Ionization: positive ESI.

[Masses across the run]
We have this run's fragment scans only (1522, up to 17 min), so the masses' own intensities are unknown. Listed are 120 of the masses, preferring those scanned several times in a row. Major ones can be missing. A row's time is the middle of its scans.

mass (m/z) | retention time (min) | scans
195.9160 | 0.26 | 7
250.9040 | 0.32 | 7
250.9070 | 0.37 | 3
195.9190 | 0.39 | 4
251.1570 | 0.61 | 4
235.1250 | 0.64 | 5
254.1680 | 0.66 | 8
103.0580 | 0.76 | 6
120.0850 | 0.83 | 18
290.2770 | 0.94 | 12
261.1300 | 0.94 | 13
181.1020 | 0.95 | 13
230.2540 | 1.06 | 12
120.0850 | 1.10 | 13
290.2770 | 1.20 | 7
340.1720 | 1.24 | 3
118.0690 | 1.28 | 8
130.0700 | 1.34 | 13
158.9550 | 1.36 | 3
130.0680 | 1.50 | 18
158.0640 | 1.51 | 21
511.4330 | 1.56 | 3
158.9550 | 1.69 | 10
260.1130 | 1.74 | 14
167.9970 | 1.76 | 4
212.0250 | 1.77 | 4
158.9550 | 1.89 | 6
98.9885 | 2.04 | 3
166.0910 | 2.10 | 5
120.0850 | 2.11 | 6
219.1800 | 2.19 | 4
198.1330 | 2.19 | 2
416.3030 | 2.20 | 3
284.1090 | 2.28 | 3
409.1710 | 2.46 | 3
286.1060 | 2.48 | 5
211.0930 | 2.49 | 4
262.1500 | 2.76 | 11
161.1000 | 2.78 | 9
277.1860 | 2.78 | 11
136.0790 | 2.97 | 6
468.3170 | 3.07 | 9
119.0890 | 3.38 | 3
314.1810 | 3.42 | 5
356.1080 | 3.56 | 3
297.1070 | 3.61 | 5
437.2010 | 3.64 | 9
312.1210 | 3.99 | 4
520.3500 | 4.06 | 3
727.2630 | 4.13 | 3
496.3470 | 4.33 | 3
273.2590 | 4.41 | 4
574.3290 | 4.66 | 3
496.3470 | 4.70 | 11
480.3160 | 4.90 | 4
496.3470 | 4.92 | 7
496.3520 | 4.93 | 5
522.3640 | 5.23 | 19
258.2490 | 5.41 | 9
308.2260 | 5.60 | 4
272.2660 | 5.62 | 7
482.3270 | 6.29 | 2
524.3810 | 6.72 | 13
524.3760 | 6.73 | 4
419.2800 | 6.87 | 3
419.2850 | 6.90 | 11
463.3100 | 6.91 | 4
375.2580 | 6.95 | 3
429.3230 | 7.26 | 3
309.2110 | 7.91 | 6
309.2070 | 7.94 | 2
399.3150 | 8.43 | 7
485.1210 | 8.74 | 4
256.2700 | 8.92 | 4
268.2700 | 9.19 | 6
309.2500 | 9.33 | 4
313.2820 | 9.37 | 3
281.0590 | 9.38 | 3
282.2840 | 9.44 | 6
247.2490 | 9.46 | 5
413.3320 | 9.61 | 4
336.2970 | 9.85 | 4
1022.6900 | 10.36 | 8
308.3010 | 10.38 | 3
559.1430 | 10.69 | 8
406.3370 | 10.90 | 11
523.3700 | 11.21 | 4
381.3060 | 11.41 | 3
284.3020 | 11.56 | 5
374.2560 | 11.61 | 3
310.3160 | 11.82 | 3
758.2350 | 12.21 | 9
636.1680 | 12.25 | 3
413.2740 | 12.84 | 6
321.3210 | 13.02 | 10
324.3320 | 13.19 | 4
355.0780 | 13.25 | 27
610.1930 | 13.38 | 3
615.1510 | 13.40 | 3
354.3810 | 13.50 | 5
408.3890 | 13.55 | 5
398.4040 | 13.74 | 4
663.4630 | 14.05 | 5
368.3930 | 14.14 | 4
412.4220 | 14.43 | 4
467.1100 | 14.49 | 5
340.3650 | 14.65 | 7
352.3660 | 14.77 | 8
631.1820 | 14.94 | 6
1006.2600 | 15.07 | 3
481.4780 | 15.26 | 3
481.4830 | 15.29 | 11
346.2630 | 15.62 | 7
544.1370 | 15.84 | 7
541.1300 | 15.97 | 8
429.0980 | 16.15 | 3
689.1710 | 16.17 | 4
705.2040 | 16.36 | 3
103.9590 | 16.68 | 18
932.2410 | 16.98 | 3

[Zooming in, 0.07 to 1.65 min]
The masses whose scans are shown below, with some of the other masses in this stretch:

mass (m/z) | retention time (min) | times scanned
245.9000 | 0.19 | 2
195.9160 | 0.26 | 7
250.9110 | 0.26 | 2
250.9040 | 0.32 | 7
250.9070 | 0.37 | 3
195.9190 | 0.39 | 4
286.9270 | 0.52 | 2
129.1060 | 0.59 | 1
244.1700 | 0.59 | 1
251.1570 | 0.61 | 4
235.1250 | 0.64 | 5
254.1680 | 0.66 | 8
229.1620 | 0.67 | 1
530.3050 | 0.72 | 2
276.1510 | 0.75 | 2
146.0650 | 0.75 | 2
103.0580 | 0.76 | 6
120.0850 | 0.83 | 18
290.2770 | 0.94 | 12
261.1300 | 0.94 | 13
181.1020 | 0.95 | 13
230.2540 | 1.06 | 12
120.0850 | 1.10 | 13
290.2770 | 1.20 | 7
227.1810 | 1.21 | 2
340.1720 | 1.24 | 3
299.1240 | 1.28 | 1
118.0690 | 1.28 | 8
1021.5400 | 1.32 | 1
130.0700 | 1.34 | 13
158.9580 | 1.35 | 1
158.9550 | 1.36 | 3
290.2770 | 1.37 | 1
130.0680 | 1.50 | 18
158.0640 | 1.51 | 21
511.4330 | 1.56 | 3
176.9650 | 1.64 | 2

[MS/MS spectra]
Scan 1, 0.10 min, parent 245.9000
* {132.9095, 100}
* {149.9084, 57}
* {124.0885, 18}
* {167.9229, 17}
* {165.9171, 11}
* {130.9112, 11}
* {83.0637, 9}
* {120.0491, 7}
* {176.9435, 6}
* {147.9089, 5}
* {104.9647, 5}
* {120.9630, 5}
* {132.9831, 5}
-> Likely inorganic or metal-containing ion.

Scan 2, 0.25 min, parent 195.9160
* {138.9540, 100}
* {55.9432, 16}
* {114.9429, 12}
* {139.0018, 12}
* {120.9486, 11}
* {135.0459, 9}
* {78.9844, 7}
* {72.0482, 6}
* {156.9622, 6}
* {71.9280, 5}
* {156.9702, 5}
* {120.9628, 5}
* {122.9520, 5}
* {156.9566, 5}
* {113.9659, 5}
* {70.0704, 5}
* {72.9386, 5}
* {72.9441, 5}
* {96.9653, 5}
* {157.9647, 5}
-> Likely inorganic or metal-containing ion.

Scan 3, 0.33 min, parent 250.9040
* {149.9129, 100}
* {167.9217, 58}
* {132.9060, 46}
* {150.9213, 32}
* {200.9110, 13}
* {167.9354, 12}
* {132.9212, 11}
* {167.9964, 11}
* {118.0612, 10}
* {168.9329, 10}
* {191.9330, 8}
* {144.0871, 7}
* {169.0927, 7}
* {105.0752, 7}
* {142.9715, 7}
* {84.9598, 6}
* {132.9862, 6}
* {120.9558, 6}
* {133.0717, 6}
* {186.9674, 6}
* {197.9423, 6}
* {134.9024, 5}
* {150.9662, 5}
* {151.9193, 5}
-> Likely inorganic or metal-containing ion.

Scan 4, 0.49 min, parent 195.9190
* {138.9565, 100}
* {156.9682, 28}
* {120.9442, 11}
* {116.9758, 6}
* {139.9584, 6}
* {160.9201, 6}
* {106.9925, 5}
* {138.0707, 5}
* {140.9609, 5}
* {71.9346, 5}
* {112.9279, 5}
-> Likely inorganic or metal-containing ion.

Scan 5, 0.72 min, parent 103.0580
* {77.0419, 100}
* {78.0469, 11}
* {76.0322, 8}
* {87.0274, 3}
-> C5H11S+; most likely C5H10S as [M+H]+. No structure assigned.
Structure candidates for C5H10S [M+H]+, most likely first:
  Cyclopentanethiol, SC1CCCC1 (22%)
  C#CS(C)(C)C (3%)
  something else (75%)
Peak formulas, by exact mass:
  77.0419: C3H9S+

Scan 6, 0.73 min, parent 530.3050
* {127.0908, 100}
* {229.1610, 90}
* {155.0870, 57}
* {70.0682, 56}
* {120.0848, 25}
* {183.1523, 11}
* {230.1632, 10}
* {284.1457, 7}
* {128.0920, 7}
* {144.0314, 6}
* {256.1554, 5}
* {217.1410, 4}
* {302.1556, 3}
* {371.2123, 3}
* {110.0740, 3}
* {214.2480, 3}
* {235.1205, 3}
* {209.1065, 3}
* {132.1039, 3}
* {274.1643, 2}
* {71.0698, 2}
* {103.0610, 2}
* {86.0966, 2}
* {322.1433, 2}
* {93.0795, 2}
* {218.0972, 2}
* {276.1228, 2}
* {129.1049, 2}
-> Ion formula C27H40N5O6+; adduct and structure open. This scan alone may not settle the call. Much of the strong signal is not assigned to this ion.

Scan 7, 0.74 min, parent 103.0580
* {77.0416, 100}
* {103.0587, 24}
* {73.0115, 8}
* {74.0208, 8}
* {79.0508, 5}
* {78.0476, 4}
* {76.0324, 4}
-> C5H11S+; most likely C5H10S as [M+H]+. No structure assigned.
Structure candidates for C5H10S [M+H]+, most likely first:
  Cyclopentanethiol, SC1CCCC1 (21%)
  something else (79%)
Peak formulas, by exact mass:
  103.0587: C5H11S+ precursor
  77.0416: C3H9S+
  73.0115: C3H5S+

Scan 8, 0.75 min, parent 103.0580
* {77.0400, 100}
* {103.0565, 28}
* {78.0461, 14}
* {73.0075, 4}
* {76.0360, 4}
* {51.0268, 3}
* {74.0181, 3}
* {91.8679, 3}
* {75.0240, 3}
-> C5H11S+; most likely C5H10S as [M+H]+. No structure assigned. Much of the strong signal is not assigned to this ion.

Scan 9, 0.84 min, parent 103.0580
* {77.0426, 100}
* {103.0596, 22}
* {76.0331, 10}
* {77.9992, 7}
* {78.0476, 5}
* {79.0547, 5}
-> C5H11S+; most likely C5H10S as [M+H]+. No structure assigned.
Structure candidates for C5H10S [M+H]+, most likely first:
  pent-4-ene-1-thiol, C=CCCCS (22%)
  2,3-dimethylthietane, CC1CSC1C (9%)
  Cyclopentanethiol, SC1CCCC1 (8%)
  something else (61%)
Peak formulas, by exact mass:
  77.0426: C3H9S+

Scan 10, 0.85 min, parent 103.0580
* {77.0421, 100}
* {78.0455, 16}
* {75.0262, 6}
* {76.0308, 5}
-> C5H11S+; most likely C5H10S as [M+H]+. No structure assigned.
Structure candidates for C5H10S [M+H]+, most likely first:
  Cyclopentanethiol, SC1CCCC1 (22%)
  C#CS(C)(C)C (3%)
  something else (75%)
Peak formulas, by exact mass:
  77.0421: C3H9S+
  75.0262: C3H7S+

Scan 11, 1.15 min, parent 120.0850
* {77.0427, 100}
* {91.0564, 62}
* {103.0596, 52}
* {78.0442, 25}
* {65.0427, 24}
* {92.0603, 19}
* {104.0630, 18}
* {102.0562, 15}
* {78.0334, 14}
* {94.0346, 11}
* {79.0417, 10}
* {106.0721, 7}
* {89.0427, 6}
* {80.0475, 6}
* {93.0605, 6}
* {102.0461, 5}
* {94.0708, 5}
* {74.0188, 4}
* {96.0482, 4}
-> Ion formula C5H14NS+; adduct and structure open. This scan alone may not settle the call.

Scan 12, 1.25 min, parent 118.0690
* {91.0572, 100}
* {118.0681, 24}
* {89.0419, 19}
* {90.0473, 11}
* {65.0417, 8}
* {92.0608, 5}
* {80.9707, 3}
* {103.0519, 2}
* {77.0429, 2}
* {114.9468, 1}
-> Ion formula probably C5H12NS+. This scan alone may not settle the call.
Peak formulas, by exact mass:
  118.0681: C5H12NS+ precursor
  91.0572: C4H11S+
  89.0419: C4H9S+

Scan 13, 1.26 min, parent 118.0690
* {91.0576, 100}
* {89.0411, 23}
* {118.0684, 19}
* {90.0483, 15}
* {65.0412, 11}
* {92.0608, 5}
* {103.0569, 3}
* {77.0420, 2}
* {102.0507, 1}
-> Ion formula probably C5H12NS+. This scan alone may not settle the call.
Peak formulas, by exact mass:
  118.0684: C5H12NS+ precursor
  91.0576: C4H11S+
  89.0411: C4H9S+

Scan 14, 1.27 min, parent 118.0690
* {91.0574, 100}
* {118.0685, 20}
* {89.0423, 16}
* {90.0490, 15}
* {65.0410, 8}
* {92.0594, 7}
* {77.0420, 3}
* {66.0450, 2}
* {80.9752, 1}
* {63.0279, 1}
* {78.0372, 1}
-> Ion formula probably C5H12NS+. This scan alone may not settle the call.
Peak formulas, by exact mass:
  118.0685: C5H12NS+ precursor
  91.0574: C4H11S+
  89.0423: C4H9S+

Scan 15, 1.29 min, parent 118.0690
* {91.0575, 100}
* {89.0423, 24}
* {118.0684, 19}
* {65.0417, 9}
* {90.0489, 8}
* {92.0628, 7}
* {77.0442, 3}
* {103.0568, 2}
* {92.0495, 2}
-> Ion formula probably C5H12NS+. This scan alone may not settle the call.
Peak formulas, by exact mass:
  118.0684: C5H12NS+ precursor
  91.0575: C4H11S+
  89.0423: C4H9S+

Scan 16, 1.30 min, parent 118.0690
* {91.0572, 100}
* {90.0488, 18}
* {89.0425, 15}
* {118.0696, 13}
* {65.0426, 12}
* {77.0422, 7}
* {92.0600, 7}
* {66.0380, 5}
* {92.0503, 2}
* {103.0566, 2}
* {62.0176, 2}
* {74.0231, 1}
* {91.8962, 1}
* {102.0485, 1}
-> Ion formula probably C5H12NS+. This scan alone may not settle the call.
Peak formulas, by exact mass:
  118.0696: C5H12NS+ precursor
  91.0572: C4H11S+
  89.0425: C4H9S+
  77.0422: C3H9S+

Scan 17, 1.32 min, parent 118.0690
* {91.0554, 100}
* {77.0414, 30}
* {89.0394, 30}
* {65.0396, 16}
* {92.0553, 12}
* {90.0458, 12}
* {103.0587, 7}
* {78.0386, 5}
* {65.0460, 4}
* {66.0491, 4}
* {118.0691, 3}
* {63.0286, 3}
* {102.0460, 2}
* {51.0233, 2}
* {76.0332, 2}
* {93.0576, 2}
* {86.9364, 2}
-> Ion formula probably C5H12NS+. This scan alone may not settle the call. Much of the strong signal is not assigned to this ion.

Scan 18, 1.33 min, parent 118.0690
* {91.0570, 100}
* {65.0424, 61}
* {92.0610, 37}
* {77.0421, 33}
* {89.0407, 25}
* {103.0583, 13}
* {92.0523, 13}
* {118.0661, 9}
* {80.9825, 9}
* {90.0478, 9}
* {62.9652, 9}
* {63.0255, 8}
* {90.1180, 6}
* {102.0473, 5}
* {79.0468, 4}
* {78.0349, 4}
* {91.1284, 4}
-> Ion formula probably C5H12NS+. This scan alone may not settle the call.
Peak formulas, by exact mass:
  92.0523: C3H10NS+
  91.0570: C4H11S+
  77.0421: C3H9S+
  63.0255: C2H7S+

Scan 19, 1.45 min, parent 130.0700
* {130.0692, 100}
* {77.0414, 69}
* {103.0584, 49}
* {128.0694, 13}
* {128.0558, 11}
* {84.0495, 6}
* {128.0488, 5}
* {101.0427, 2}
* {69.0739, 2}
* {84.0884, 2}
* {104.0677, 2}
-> Ion formula probably C6H12NS+. This scan alone may not settle the call.
Peak formulas, by exact mass:
  130.0692: C6H12NS+ precursor
  103.0584: C5H11S+
  77.0414: C3H9S+

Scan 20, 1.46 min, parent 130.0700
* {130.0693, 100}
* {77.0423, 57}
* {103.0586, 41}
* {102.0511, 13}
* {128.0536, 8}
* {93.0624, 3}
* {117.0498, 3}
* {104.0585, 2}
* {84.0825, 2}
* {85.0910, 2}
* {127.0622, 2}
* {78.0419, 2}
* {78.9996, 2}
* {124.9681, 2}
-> Ion formula probably C6H12NS+. This scan alone may not settle the call.

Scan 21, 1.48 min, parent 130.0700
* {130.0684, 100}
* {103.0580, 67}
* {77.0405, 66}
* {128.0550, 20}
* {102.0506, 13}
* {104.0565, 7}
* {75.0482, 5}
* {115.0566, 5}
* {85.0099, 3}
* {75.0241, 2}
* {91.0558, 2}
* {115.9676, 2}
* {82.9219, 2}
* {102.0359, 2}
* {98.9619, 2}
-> Ion formula probably C6H12NS+. This scan alone may not settle the call.

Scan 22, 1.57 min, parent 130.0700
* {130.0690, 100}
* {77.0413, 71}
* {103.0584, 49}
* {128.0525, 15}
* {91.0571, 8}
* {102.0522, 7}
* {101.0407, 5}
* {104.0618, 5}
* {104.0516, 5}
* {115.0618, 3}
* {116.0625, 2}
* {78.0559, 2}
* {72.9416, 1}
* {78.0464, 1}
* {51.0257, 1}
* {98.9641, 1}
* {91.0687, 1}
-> Ion formula probably C6H12NS+. This scan alone may not settle the call.
Peak formulas, by exact mass:
  130.0690: C6H12NS+ precursor
  103.0584: C5H11S+
  91.0571: C4H11S+
  77.0413: C3H9S+

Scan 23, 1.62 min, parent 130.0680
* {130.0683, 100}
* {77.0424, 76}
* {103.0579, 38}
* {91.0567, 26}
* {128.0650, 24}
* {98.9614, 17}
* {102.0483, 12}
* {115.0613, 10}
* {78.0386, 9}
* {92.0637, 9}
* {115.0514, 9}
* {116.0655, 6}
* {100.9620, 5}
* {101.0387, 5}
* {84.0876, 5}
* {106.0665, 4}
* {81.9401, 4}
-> Ion formula probably C6H12NS+.
Peak formulas, by exact mass:
  103.0579: C5H11S+
  91.0567: C4H11S+
  77.0424: C3H9S+

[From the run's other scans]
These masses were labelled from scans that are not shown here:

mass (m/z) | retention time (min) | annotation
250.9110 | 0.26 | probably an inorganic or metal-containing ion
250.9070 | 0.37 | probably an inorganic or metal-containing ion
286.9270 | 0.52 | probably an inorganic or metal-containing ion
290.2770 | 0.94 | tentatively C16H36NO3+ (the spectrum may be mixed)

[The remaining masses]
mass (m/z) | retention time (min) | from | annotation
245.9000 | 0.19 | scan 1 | probably an inorganic or metal-containing ion
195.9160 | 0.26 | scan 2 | probably an inorganic or metal-containing ion
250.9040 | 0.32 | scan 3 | probably an inorganic or metal-containing ion
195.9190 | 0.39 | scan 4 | probably an inorganic or metal-containing ion
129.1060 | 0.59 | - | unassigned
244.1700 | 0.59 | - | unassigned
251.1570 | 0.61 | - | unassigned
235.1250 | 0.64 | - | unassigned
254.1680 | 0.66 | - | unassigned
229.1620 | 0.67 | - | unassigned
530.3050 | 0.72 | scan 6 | probably C27H40N5O6+ (the spectrum may be mixed)
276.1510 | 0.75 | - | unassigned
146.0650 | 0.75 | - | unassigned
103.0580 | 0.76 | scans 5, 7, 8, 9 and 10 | probably C5H10S [M+H]+
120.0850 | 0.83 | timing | probably [M+NH4]+ of the molecule that gives 103.0580 (C5H10S)
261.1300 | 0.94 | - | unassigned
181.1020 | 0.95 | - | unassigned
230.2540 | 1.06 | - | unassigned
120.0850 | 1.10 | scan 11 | probably C5H14NS+
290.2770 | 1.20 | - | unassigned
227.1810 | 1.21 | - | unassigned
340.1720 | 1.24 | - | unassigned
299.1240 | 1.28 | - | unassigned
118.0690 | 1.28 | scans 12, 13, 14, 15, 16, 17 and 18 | tentatively C5H12NS+
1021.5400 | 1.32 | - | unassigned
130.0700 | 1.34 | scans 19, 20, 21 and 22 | tentatively C6H12NS+
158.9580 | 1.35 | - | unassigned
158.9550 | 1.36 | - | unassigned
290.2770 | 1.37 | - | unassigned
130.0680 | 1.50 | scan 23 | tentatively C6H12NS+
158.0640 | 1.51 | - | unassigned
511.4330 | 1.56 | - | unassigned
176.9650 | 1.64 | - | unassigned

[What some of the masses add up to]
- At 0.76 min, 2 masses probably come from one molecule, C5H10S: 103.0580 [M+H]+ and 120.0850 [M+NH4]+.